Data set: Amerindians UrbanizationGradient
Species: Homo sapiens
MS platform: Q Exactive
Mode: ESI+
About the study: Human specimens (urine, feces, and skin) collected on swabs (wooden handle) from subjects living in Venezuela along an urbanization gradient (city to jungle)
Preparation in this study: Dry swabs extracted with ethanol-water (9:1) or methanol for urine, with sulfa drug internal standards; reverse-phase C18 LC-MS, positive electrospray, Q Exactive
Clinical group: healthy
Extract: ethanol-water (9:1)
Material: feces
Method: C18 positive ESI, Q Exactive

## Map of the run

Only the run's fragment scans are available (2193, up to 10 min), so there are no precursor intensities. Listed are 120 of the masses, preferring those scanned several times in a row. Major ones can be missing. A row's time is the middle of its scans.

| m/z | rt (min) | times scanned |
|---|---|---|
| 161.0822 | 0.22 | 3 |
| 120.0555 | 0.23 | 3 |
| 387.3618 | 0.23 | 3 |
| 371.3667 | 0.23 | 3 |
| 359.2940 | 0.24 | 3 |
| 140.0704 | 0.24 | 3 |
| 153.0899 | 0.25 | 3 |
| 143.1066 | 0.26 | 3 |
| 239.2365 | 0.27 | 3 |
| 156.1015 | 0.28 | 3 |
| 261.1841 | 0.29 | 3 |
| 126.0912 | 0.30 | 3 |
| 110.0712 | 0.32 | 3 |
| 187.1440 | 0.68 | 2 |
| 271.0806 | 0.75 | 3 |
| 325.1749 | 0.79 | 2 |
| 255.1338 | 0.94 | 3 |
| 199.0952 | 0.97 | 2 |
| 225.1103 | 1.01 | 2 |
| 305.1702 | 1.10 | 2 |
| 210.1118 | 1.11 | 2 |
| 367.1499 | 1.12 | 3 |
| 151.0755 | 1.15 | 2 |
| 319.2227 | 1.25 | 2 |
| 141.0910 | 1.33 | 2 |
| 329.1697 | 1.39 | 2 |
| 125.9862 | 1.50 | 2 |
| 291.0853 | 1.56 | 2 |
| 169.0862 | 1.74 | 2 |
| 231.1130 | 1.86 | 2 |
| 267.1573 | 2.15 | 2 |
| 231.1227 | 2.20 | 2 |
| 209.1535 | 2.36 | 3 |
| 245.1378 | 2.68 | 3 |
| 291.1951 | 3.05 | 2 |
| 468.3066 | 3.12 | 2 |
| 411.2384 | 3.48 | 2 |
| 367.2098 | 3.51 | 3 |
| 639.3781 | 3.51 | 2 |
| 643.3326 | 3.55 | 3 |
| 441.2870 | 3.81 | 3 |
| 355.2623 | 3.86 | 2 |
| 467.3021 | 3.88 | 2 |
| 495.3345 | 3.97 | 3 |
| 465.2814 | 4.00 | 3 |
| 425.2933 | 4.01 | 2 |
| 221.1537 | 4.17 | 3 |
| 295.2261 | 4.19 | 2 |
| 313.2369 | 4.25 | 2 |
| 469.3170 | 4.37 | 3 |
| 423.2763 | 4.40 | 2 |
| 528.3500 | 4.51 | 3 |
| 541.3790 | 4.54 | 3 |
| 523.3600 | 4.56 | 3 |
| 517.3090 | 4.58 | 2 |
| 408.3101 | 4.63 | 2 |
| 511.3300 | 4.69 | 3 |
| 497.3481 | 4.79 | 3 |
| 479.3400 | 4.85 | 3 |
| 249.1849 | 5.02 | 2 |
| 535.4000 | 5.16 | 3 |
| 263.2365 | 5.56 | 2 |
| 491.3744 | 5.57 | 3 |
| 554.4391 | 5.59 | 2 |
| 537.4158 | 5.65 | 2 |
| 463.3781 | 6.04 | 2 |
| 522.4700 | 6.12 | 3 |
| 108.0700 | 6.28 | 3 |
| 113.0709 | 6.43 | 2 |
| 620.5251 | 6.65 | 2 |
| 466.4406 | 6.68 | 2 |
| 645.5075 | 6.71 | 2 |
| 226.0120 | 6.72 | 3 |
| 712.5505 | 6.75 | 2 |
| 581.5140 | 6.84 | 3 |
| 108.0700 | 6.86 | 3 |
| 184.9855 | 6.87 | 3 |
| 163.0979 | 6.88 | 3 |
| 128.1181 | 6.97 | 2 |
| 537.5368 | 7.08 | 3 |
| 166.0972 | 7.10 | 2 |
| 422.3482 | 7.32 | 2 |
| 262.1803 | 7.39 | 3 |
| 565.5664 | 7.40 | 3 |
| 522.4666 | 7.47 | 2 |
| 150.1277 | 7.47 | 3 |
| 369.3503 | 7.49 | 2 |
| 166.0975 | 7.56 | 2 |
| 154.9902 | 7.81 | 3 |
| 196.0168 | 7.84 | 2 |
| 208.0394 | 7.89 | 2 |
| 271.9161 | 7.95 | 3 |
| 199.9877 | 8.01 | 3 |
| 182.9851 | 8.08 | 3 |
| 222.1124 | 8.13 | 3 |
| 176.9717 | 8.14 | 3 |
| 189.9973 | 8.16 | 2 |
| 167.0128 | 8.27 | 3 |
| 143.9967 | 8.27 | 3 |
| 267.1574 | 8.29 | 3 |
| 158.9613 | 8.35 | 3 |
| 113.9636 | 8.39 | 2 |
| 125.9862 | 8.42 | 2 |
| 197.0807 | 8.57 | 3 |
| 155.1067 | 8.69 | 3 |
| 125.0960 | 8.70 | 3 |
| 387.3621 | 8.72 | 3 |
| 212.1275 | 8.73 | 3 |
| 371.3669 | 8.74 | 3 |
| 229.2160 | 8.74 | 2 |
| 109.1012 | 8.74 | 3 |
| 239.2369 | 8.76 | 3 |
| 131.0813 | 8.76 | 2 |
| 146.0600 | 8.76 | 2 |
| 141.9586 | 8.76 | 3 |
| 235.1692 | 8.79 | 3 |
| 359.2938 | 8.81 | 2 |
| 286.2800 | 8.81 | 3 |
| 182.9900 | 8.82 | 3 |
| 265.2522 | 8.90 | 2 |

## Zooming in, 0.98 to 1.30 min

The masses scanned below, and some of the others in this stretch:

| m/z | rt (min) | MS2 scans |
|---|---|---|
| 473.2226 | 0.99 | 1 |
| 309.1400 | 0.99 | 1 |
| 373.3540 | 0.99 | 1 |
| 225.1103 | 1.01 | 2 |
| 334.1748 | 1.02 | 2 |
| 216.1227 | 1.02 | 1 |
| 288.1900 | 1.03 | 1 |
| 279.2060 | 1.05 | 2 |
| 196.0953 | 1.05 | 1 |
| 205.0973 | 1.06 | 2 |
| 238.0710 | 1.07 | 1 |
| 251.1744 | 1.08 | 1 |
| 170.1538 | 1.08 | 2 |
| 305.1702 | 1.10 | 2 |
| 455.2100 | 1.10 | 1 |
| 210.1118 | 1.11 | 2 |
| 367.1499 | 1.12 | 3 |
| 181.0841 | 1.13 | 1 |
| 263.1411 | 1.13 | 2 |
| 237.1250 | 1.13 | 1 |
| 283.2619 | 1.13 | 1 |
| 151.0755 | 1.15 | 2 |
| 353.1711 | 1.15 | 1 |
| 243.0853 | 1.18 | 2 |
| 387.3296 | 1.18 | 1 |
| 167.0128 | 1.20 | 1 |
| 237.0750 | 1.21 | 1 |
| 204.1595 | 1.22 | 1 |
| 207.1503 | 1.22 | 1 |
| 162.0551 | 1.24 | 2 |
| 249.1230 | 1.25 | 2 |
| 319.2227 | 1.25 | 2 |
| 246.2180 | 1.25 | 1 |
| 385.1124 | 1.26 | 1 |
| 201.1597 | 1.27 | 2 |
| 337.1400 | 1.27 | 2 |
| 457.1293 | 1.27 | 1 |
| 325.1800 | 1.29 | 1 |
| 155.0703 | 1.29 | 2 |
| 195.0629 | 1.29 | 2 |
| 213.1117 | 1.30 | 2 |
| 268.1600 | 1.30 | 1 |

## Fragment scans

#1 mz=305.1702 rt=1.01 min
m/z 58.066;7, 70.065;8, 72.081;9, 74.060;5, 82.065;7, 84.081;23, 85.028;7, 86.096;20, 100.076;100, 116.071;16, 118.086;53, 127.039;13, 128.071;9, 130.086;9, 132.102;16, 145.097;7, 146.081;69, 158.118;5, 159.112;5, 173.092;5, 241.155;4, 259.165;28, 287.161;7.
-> Ion C13H25N2O6+, likely [M+H]+ of C13H24N2O6; structure open. (p = 0.96). Likely class: Carboxylic acids and derivatives.
Chance of each structure for C13H24N2O6 [M+H]+:
- CCC(C)C(NC(=O)C(NC(C)C(=O)O)C(C)O)C(=O)O (in silico): 0.05
- CCC(C)C(NC(=O)C(C)NC(C(=O)O)C(C)O)C(=O)O (in silico): 0.05
- something else: 0.90
Annotated peaks:
- 58.066 = C3H8N+
- 70.065 = C4H8N+
- 72.081 = C4H10N+
- 74.060 = C3H8NO+
- 82.065 = C5H8N+
- 84.081 = C5H10N+
- 85.028 = C4H5O2+
- 86.096 = C5H12N+
- 100.076 = C5H10NO+
- 116.071 = C5H10NO2+ (loss of C8H15NO4)
- 118.086 = C5H12NO2+ (loss of C8H13NO4)
- 127.039 = C6H7O3+ (loss of C7H18N2O3)
- 128.071 = C6H10NO2+ (loss of C7H15NO4)
- 130.086 = C6H12NO2+ (loss of C7H13NO4)
- 132.102 = C6H14NO2+ (loss of C7H11NO4)
- 145.097 = C6H13N2O2+ (loss of C7H12O4)
- 146.081 = C6H12NO3+ (loss of C7H13NO3)
- 158.118 = C8H16NO2+ (loss of C5H9NO4)
- 159.112 = C7H15N2O2+ (loss of C6H10O4)
- 173.092 = C7H13N2O3+ (loss of C6H12O3)
- 241.155 = C12H21N2O3+ (loss of CH2O2 + H2O)
- 259.165 = C12H23N2O4+ (loss of CH2O2)
- 287.161 = C13H23N2O5+ (loss of H2O)

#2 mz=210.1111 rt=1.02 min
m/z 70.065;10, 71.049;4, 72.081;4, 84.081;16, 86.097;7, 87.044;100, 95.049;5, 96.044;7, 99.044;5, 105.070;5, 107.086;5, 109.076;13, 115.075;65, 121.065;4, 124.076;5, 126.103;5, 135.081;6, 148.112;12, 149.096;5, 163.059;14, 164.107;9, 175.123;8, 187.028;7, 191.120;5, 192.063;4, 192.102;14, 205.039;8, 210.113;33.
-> Ion formula probably C11H16NO3+. (p = 0.76).
Annotated peaks:
- 70.065 = C4H8N+ (loss of C7H8O3)
- 71.049 = C4H7O+ (loss of C7H9NO2)
- 72.081 = C4H10N+ (loss of C7H6O3)
- 84.081 = C5H10N+ (loss of C6H6O3)
- 86.097 = C5H12N+ (loss of C6H4O3)
- 87.044 = C4H7O2+ (loss of C7H9NO)
- 95.049 = C6H7O+ (loss of C5H9NO2)
- 96.044 = C5H6NO+ (loss of C6H10O2)
- 99.044 = C5H7O2+ (loss of C6H9NO)
- 105.070 = C8H9+ (loss of C3H7NO3)
- 107.086 = C8H11+ (loss of C3H5NO3)
- 115.075 = C6H11O2+ (loss of C5H5NO)
- 121.065 = C8H9O+ (loss of C3H7NO2)
- 124.076 = C7H10NO+ (loss of C4H6O2)
- 135.081 = C9H11O+ (loss of C2H5NO2)
- 148.112 = C10H14N+ (loss of CH2O3)
- 149.096 = C10H13O+ (loss of CH3NO2)
- 164.107 = C10H14NO+ (loss of CH2O2)
- 192.102 = C11H14NO2+ (loss of H2O)
- 210.113 = C11H16NO3+ (precursor)

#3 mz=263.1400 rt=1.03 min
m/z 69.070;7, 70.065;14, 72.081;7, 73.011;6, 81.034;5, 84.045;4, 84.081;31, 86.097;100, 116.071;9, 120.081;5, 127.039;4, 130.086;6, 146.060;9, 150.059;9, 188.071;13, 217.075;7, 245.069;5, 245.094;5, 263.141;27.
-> [M+H]+ of C11H22N2O3S. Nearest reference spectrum H-Ile-Met-OH, CCC(C)C(N)C(=O)NC(CCSC)C(=O)O; the fit is partial, so an isomer is as likely. Ambiguous: Leu-met (CSCCC(NC(=O)C(N)CC(C)C)C(=O)O) fits too. Belongs to Carboxylic acids and derivatives.
Annotated peaks:
- 69.070 = C5H9+ (loss of C6H14N2O3S)
- 70.065 = C4H8N+ (loss of C7H15NO3S)
- 72.081 = C4H10N+ (loss of C7H13NO3S)
- 84.045 = C4H6NO+ (loss of C7H17NO2S)
- 84.081 = C5H10N+ (loss of C6H13NO3S)
- 86.097 = C5H12N+ (loss of C6H11NO3S)
- 116.071 = C5H10NO2+ (loss of C6H13NOS)
- 120.081 = C8H10N+
- 130.086 = C6H12NO2+ (loss of C5H11NOS)
- 150.059 = C5H12NO2S+ (loss of C6H11NO)
- 263.141 = C11H23N2O3S+ (precursor)

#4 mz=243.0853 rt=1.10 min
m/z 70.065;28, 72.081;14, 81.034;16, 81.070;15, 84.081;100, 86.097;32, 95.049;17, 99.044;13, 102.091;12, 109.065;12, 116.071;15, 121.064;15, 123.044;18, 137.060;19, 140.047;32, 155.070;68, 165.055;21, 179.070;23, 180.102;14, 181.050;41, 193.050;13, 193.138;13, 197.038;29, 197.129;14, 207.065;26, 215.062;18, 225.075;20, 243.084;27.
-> Losses from the precursor: H2O to 225.075, 2 H2O to 207.065, CH2O2 + H2O to 179.070, C6H10O5 to 81.034. Low-mass fragments fit 84.081 C5H10N+, 81.070 C6H9+, 72.081 C4H10N+, 70.065 C4H8N+. Often a marker: 84.081 (lysine or pipecolate immonium), 70.065 (proline immonium); isomers are possible.

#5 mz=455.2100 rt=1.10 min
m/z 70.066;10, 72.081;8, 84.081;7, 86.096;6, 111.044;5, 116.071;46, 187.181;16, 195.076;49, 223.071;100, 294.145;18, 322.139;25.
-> Low-mass fragments fit 116.071 C5H10NO2+, 86.096 C5H12N+, 84.081 C5H10N+, 72.081 C4H10N+, 70.066 C4H8N+.

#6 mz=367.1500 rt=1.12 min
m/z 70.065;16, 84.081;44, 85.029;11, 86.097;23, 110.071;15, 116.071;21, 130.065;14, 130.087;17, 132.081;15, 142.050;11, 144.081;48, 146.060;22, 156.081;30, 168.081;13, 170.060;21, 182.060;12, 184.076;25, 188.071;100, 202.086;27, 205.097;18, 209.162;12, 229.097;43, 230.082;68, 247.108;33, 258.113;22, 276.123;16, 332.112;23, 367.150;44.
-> [M+H]+ of C17H22N2O7; best candidate, uncertain: Tryptophan 2-C-mannoside, NC(Cc1c(C2OC(CO)C(O)C(O)C2O)[nH]c2ccccc12)C(=O)O. (p = 0.52).
Chance of each structure for C17H22N2O7 [M+H]+:
- Tryptophan 2-C-mannoside, NC(Cc1c(C2OC(CO)C(O)C(O)C2O)[nH]c2ccccc12)C(=O)O: 0.52
- 1-beta-D-Glucopyranosyl-L-tryptophan, NC(Cc1cn(C2OC(CO)C(O)C(O)C2O)c2ccccc12)C(=O)O: 0.12
- O=C(O)C1Cc2c([nH]c3ccccc23)C(C(O)C(O)C(O)C(O)CO)N1: 0.07
- NC(Cc1c[nH]c2ccccc12)C(=O)OC1C(O)OC(CO)C(O)C1O: 0.03
- something else: 0.26
Annotated peaks:
- 70.065 = C4H8N+
- 84.081 = C5H10N+
- 85.029 = C4H5O2+
- 86.097 = C5H12N+
- 116.071 = C5H10NO2+
- 130.065 = C9H8N+
- 130.087 = C6H12NO2+
- 132.081 = C9H10N+
- 142.050 = C6H8NO3+
- 144.081 = C10H10N+
- 146.060 = C9H8NO+
- 156.081 = C11H10N+
- 168.081 = C12H10N+ (loss of C5H13NO7)
- 170.060 = C11H8NO+ (loss of C6H15NO6)
- 182.060 = C12H8NO+
- 184.076 = C12H10NO+ (loss of C5H13NO6)
- 188.071 = C11H10NO2+ (loss of C6H13NO5)
- 202.086 = C12H12NO2+ (loss of C5H11NO5)
- 205.097 = C11H13N2O2+ (loss of C6H10O5)
- 229.097 = C13H13N2O2+ (loss of C4H10O5)
- 230.082 = C13H12NO3+ (loss of C4H11NO4)
- 247.108 = C13H15N2O3+ (loss of C4H8O4)
- 258.113 = C15H16NO3+ (loss of C2H7NO4)
- 276.123 = C15H18NO4+ (loss of C2H5NO3)
- 332.112 = C17H18NO6+ (loss of H2O + NH3)
- 367.150 = C17H23N2O7+ (precursor)

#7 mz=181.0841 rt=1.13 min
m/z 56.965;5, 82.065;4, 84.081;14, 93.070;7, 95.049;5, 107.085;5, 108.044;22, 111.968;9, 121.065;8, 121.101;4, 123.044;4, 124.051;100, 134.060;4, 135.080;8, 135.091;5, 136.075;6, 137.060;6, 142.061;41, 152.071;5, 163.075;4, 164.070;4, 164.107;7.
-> Low-mass fragments fit 135.091 C8H11N2+, 93.070 C7H9+.

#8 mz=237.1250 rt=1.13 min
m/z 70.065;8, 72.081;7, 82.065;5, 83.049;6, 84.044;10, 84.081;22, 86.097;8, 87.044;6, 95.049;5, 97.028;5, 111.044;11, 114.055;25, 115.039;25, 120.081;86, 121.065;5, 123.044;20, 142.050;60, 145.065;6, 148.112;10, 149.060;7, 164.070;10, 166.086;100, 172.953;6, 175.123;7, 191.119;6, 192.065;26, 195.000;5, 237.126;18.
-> Ion C12H17N2O3+, likely [M+H]+ of C12H16N2O3; structure open. (p = 0.74).
Chance of each structure for C12H16N2O3 [M+H]+:
- Ala-phe, CC(N)C(=O)NC(Cc1ccccc1)C(=O)O: 0.10
- something else: 0.90
Annotated peaks:
- 70.065 = C4H8N+ (loss of C8H9NO3)
- 72.081 = C4H10N+ (loss of C8H7NO3)
- 82.065 = C5H8N+ (loss of C7H9NO3)
- 83.049 = C5H7O+ (loss of C7H10N2O2)
- 84.044 = C4H6NO+ (loss of C8H11NO2)
- 84.081 = C5H10N+ (loss of C7H7NO3)
- 86.097 = C5H12N+ (loss of C7H5NO3)
- 87.044 = C4H7O2+ (loss of C8H10N2O)
- 95.049 = C6H7O+ (loss of C6H10N2O2)
- 97.028 = C5H5O2+ (loss of C7H12N2O)
- 111.044 = C6H7O2+ (loss of C6H10N2O)
- 114.055 = C5H8NO2+ (loss of C7H9NO)
- 115.039 = C5H7O3+ (loss of C7H10N2)
- 120.081 = C8H10N+ (loss of C4H7NO3)
- 121.065 = C8H9O+ (loss of C4H8N2O2)
- 123.044 = C7H7O2+ (loss of C5H10N2O)
- 142.050 = C6H8NO3+ (loss of C6H9N)
- 145.065 = C10H9O+ (loss of C2H8N2O2)
- 148.112 = C10H14N+ (loss of C2H3NO3)
- 149.060 = C9H9O2+ (loss of C3H8N2O)
- 164.070 = C9H10NO2+ (loss of C3H7NO)
- 166.086 = C9H12NO2+ (loss of C3H5NO)
- 175.123 = C11H15N2+ (loss of CH2O3)
- 191.119 = C11H15N2O+ (loss of CH2O2)
- 192.065 = C10H10NO3+ (loss of C2H7N)
- 237.126 = C12H17N2O3+ (precursor)

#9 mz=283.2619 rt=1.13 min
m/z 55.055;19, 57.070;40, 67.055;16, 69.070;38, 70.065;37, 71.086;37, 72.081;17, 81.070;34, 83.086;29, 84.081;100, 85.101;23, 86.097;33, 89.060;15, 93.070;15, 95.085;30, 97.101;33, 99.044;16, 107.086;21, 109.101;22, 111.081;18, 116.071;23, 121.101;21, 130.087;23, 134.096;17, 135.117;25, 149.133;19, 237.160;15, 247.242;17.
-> Losses from the precursor: 2 H2O to 247.242. Low-mass fragments fit 109.101 C8H13+, 97.101 C7H13+, 95.085 C7H11+, 89.060 C4H9O2+, 85.101 C6H13+, 83.086 C6H11+, 81.070 C6H9+, 72.081 C4H10N+, 71.086 C5H11+, 70.065 C4H8N+, 69.070 C5H9+, 67.055 C5H7+, 57.070 C4H9+, 55.055 C4H7+. Often a marker: 70.065 (proline immonium); isomers are possible.

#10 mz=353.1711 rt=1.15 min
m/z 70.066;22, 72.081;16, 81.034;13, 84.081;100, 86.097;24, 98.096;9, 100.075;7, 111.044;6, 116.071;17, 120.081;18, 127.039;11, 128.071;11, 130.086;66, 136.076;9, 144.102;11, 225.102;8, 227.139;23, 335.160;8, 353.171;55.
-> Ion C17H25N2O6+, likely [M+H]+ of C17H24N2O6; structure open. This scan alone may not settle the call. (p = 0.78).
Chance of each structure for C17H24N2O6 [M+H]+:
- CC(=O)NC(CCCCNC(Cc1ccc(O)cc1)C(=O)O)C(=O)O: 0.21
- something else: 0.79
Annotated peaks:
- 70.066 = C4H8N+
- 72.081 = C4H10N+
- 81.034 = C5H5O+
- 84.081 = C5H10N+
- 86.097 = C5H12N+
- 98.096 = C6H12N+
- 100.075 = C5H10NO+
- 111.044 = C6H7O2+
- 116.071 = C5H10NO2+
- 120.081 = C8H10N+
- 127.039 = C6H7O3+
- 128.071 = C6H10NO2+
- 130.086 = C6H12NO2+
- 136.076 = C8H10NO+
- 144.102 = C7H14NO2+
- 225.102 = C14H13N2O+
- 227.139 = C11H19N2O3+ (loss of C6H6O3)
- 335.160 = C17H23N2O5+ (loss of H2O)
- 353.171 = C17H25N2O6+ (precursor)

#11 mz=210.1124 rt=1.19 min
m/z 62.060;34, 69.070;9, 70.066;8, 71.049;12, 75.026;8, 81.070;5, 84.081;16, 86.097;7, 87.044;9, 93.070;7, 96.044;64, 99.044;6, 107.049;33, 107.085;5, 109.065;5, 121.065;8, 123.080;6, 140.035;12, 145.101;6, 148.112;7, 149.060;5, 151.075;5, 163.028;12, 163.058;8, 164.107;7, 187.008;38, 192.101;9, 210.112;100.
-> Ion C11H16NO3+, likely [M+H]+ of C11H15NO3; structure open. (p = 0.90).
Annotated peaks:
- 62.060 = C2H8NO+ (loss of C9H8O2)
- 69.070 = C5H9+ (loss of C6H7NO3)
- 70.066 = C4H8N+ (loss of C7H8O3)
- 71.049 = C4H7O+ (loss of C7H9NO2)
- 81.070 = C6H9+ (loss of C5H7NO3)
- 84.081 = C5H10N+ (loss of C6H6O3)
- 86.097 = C5H12N+ (loss of C6H4O3)
- 87.044 = C4H7O2+ (loss of C7H9NO)
- 93.070 = C7H9+ (loss of C4H7NO3)
- 96.044 = C5H6NO+ (loss of C6H10O2)
- 99.044 = C5H7O2+ (loss of C6H9NO)
- 107.049 = C7H7O+ (loss of C4H9NO2)
- 107.085 = C8H11+ (loss of C3H5NO3)
- 109.065 = C7H9O+ (loss of C4H7NO2)
- 121.065 = C8H9O+ (loss of C3H7NO2)
- 123.080 = C8H11O+ (loss of C3H5NO2)
- 140.035 = C6H6NO3+ (loss of C5H10)
- 148.112 = C10H14N+ (loss of CH2O3)
- 149.060 = C9H9O2+ (loss of C2H7NO)
- 151.075 = C9H11O2+ (loss of C2H5NO)
- 164.107 = C10H14NO+ (loss of CH2O2)
- 192.101 = C11H14NO2+ (loss of H2O)
- 210.112 = C11H16NO3+ (precursor)

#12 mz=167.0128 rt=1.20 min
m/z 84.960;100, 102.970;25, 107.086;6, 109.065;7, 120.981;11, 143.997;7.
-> Reads as inorganic or metal-containing ion. (p = 0.80)

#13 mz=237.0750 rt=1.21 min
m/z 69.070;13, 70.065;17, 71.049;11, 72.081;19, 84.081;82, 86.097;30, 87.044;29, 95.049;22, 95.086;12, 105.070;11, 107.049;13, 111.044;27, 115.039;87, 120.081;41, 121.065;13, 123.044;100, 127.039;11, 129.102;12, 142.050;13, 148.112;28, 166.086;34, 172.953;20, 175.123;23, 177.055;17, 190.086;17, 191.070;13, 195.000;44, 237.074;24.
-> Losses from the precursor: CH2O2 to 191.070, C2H4O2 to 177.055. Low-mass fragments fit 142.050 C6H8NO3+, 115.039 C5H7O3+, 105.070 C8H9+, 95.086 C7H11+, 87.044 C4H7O2+, 86.097 C5H12N+, 84.081 C5H10N+, 72.081 C4H10N+, 70.065 C4H8N+, 69.070 C5H9+. Often a marker: 86.097 (leucine or isoleucine immonium), 84.081 (lysine or pipecolate immonium), 70.065 (proline immonium); isomers are possible.

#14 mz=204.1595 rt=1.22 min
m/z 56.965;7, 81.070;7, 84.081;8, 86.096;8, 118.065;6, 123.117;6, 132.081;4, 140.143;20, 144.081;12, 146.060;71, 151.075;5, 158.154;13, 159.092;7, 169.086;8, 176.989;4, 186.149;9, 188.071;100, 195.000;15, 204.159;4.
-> The ion is C10H22NO3+. This scan alone may not settle the call. Much of the strong signal is not assigned to this ion.

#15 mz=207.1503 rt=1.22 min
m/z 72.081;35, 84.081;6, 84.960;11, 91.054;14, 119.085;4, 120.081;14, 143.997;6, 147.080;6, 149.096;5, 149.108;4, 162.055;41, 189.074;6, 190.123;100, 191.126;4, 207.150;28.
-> Ion C12H19N2O+, likely [M+H]+ of C12H18N2O; structure open. (p = 0.95). Likely class: Benzene and substituted derivatives.
Chance of each structure for C12H18N2O [M+H]+:
- N-(4-aminobutyl)-2-phenylacetamide, NCCCCNC(=O)Cc1ccccc1 (in silico): 0.21
- something else: 0.79
Annotated peaks:
- 72.081 = C4H10N+ (loss of C8H9NO)
- 84.081 = C5H10N+ (loss of C7H9NO)
- 91.054 = C7H7+ (loss of C5H12N2O)
- 119.085 = C9H11+ (loss of C3H8N2O)
- 120.081 = C8H10N+ (loss of C4H9NO)
- 147.080 = C10H11O+ (loss of C2H8N2)
- 149.096 = C10H13O+ (loss of C2H6N2)
- 149.108 = C9H13N2+ (loss of C3H6O)
- 190.123 = C12H16NO+ (loss of NH3)
- 207.150 = C12H19N2O+ (precursor)

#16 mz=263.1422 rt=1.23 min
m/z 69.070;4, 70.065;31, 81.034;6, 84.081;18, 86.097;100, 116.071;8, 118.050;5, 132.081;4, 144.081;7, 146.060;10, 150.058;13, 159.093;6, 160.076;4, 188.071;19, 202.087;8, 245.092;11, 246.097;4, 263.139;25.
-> Likely Leu-met, CSCCC(NC(=O)C(N)CC(C)C)C(=O)O or a close isomer (C11H22N2O3S, [M+H]+). (p = 0.71). Likely class: Carboxylic acids and derivatives.
Chance of each structure for C11H22N2O3S [M+H]+:
- Leu-met, CSCCC(NC(=O)C(N)CC(C)C)C(=O)O: 0.27
- H-Ile-Met-OH, CCC(C)C(N)C(=O)NC(CCSC)C(=O)O: 0.06
- something else: 0.67
Annotated peaks:
- 69.070 = C5H9+ (loss of C6H14N2O3S)
- 70.065 = C4H8N+ (loss of C7H15NO3S)
- 81.034 = C5H5O+
- 84.081 = C5H10N+ (loss of C6H13NO3S)
- 86.097 = C5H12N+ (loss of C6H11NO3S)
- 116.071 = C5H10NO2+ (loss of C6H13NOS)
- 118.050 = C4H8NO3+ (loss of C7H15NS)
- 132.081 = C9H10N+
- 144.081 = C10H10N+
- 150.058 = C5H12NO2S+ (loss of C6H11NO)
- 159.093 = C10H11N2+

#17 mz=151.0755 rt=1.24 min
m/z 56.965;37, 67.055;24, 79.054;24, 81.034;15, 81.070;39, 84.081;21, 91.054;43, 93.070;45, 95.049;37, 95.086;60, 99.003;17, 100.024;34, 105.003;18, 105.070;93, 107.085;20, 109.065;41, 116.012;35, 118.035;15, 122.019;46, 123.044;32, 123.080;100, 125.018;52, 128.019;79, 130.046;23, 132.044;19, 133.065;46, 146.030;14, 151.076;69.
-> Losses from the precursor: H2O to 133.065, CO to 123.080, CH2O2 to 105.070, C2H4O2 to 91.054. Low-mass fragments fit 107.085 C8H11+, 105.070 C8H9+, 95.086 C7H11+, 93.070 C7H9+, 91.054 C7H7+, 81.070 C6H9+, 79.054 C6H7+, 67.055 C5H7+. Often a marker: 91.054 (benzyl or tropylium); isomers are possible.

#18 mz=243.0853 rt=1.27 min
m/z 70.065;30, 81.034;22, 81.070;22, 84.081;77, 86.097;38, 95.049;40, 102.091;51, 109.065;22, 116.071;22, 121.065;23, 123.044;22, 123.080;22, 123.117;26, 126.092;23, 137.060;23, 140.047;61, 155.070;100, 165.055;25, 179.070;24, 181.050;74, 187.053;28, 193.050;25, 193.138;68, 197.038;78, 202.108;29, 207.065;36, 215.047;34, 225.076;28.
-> Losses from the precursor: 2 H2O to 207.065, CH2O2 + H2O to 179.070, C6H10O5 to 81.034. Low-mass fragments fit 84.081 C5H10N+, 81.070 C6H9+, 70.065 C4H8N+. Often a marker: 84.081 (lysine or pipecolate immonium), 70.065 (proline immonium); isomers are possible.

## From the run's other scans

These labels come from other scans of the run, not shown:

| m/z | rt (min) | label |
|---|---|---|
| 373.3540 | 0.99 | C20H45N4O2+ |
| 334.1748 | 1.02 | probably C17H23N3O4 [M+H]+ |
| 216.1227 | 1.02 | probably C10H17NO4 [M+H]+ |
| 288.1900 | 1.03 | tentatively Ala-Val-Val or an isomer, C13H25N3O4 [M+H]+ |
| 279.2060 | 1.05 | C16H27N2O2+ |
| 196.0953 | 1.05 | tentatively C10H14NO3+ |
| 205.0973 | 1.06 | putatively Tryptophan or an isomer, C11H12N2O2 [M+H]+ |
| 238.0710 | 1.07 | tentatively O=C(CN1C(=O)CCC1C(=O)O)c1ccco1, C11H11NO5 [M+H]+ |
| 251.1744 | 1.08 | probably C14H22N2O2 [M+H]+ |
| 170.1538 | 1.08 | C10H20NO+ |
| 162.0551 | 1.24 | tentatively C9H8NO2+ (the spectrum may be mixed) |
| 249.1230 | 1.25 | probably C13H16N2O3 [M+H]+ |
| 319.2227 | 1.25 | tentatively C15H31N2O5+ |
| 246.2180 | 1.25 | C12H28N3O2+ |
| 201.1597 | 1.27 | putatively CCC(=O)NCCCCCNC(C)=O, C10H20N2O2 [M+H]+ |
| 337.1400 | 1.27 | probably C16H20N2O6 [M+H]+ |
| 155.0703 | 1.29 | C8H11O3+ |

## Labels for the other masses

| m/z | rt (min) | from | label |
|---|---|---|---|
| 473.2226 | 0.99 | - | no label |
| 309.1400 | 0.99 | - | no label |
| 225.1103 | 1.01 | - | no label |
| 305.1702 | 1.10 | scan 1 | probably C13H24N2O6 [M+H]+ |
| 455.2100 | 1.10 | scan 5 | no label |
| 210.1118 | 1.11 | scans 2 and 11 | probably C11H15NO3 [M+H]+ |
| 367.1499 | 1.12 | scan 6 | tentatively Tryptophan 2-C-mannoside, C17H22N2O7 [M+H]+ |
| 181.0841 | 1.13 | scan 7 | no label |
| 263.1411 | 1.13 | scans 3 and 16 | likely Leu-met or an isomer, C11H22N2O3S [M+H]+ |
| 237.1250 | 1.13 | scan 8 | probably C12H16N2O3 [M+H]+ |
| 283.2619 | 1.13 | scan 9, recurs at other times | no label (perhaps background, or a peak's tail) |
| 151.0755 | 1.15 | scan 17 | no label |
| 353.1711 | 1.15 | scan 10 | probably C17H24N2O6 [M+H]+ |
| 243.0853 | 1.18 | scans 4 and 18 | no label |
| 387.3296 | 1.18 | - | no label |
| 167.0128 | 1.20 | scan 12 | probably an inorganic or metal-containing ion |
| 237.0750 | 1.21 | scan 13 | no label |
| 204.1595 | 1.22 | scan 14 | probably C10H22NO3+ (the spectrum may be mixed) |
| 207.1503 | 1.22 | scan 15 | probably C12H18N2O [M+H]+ |
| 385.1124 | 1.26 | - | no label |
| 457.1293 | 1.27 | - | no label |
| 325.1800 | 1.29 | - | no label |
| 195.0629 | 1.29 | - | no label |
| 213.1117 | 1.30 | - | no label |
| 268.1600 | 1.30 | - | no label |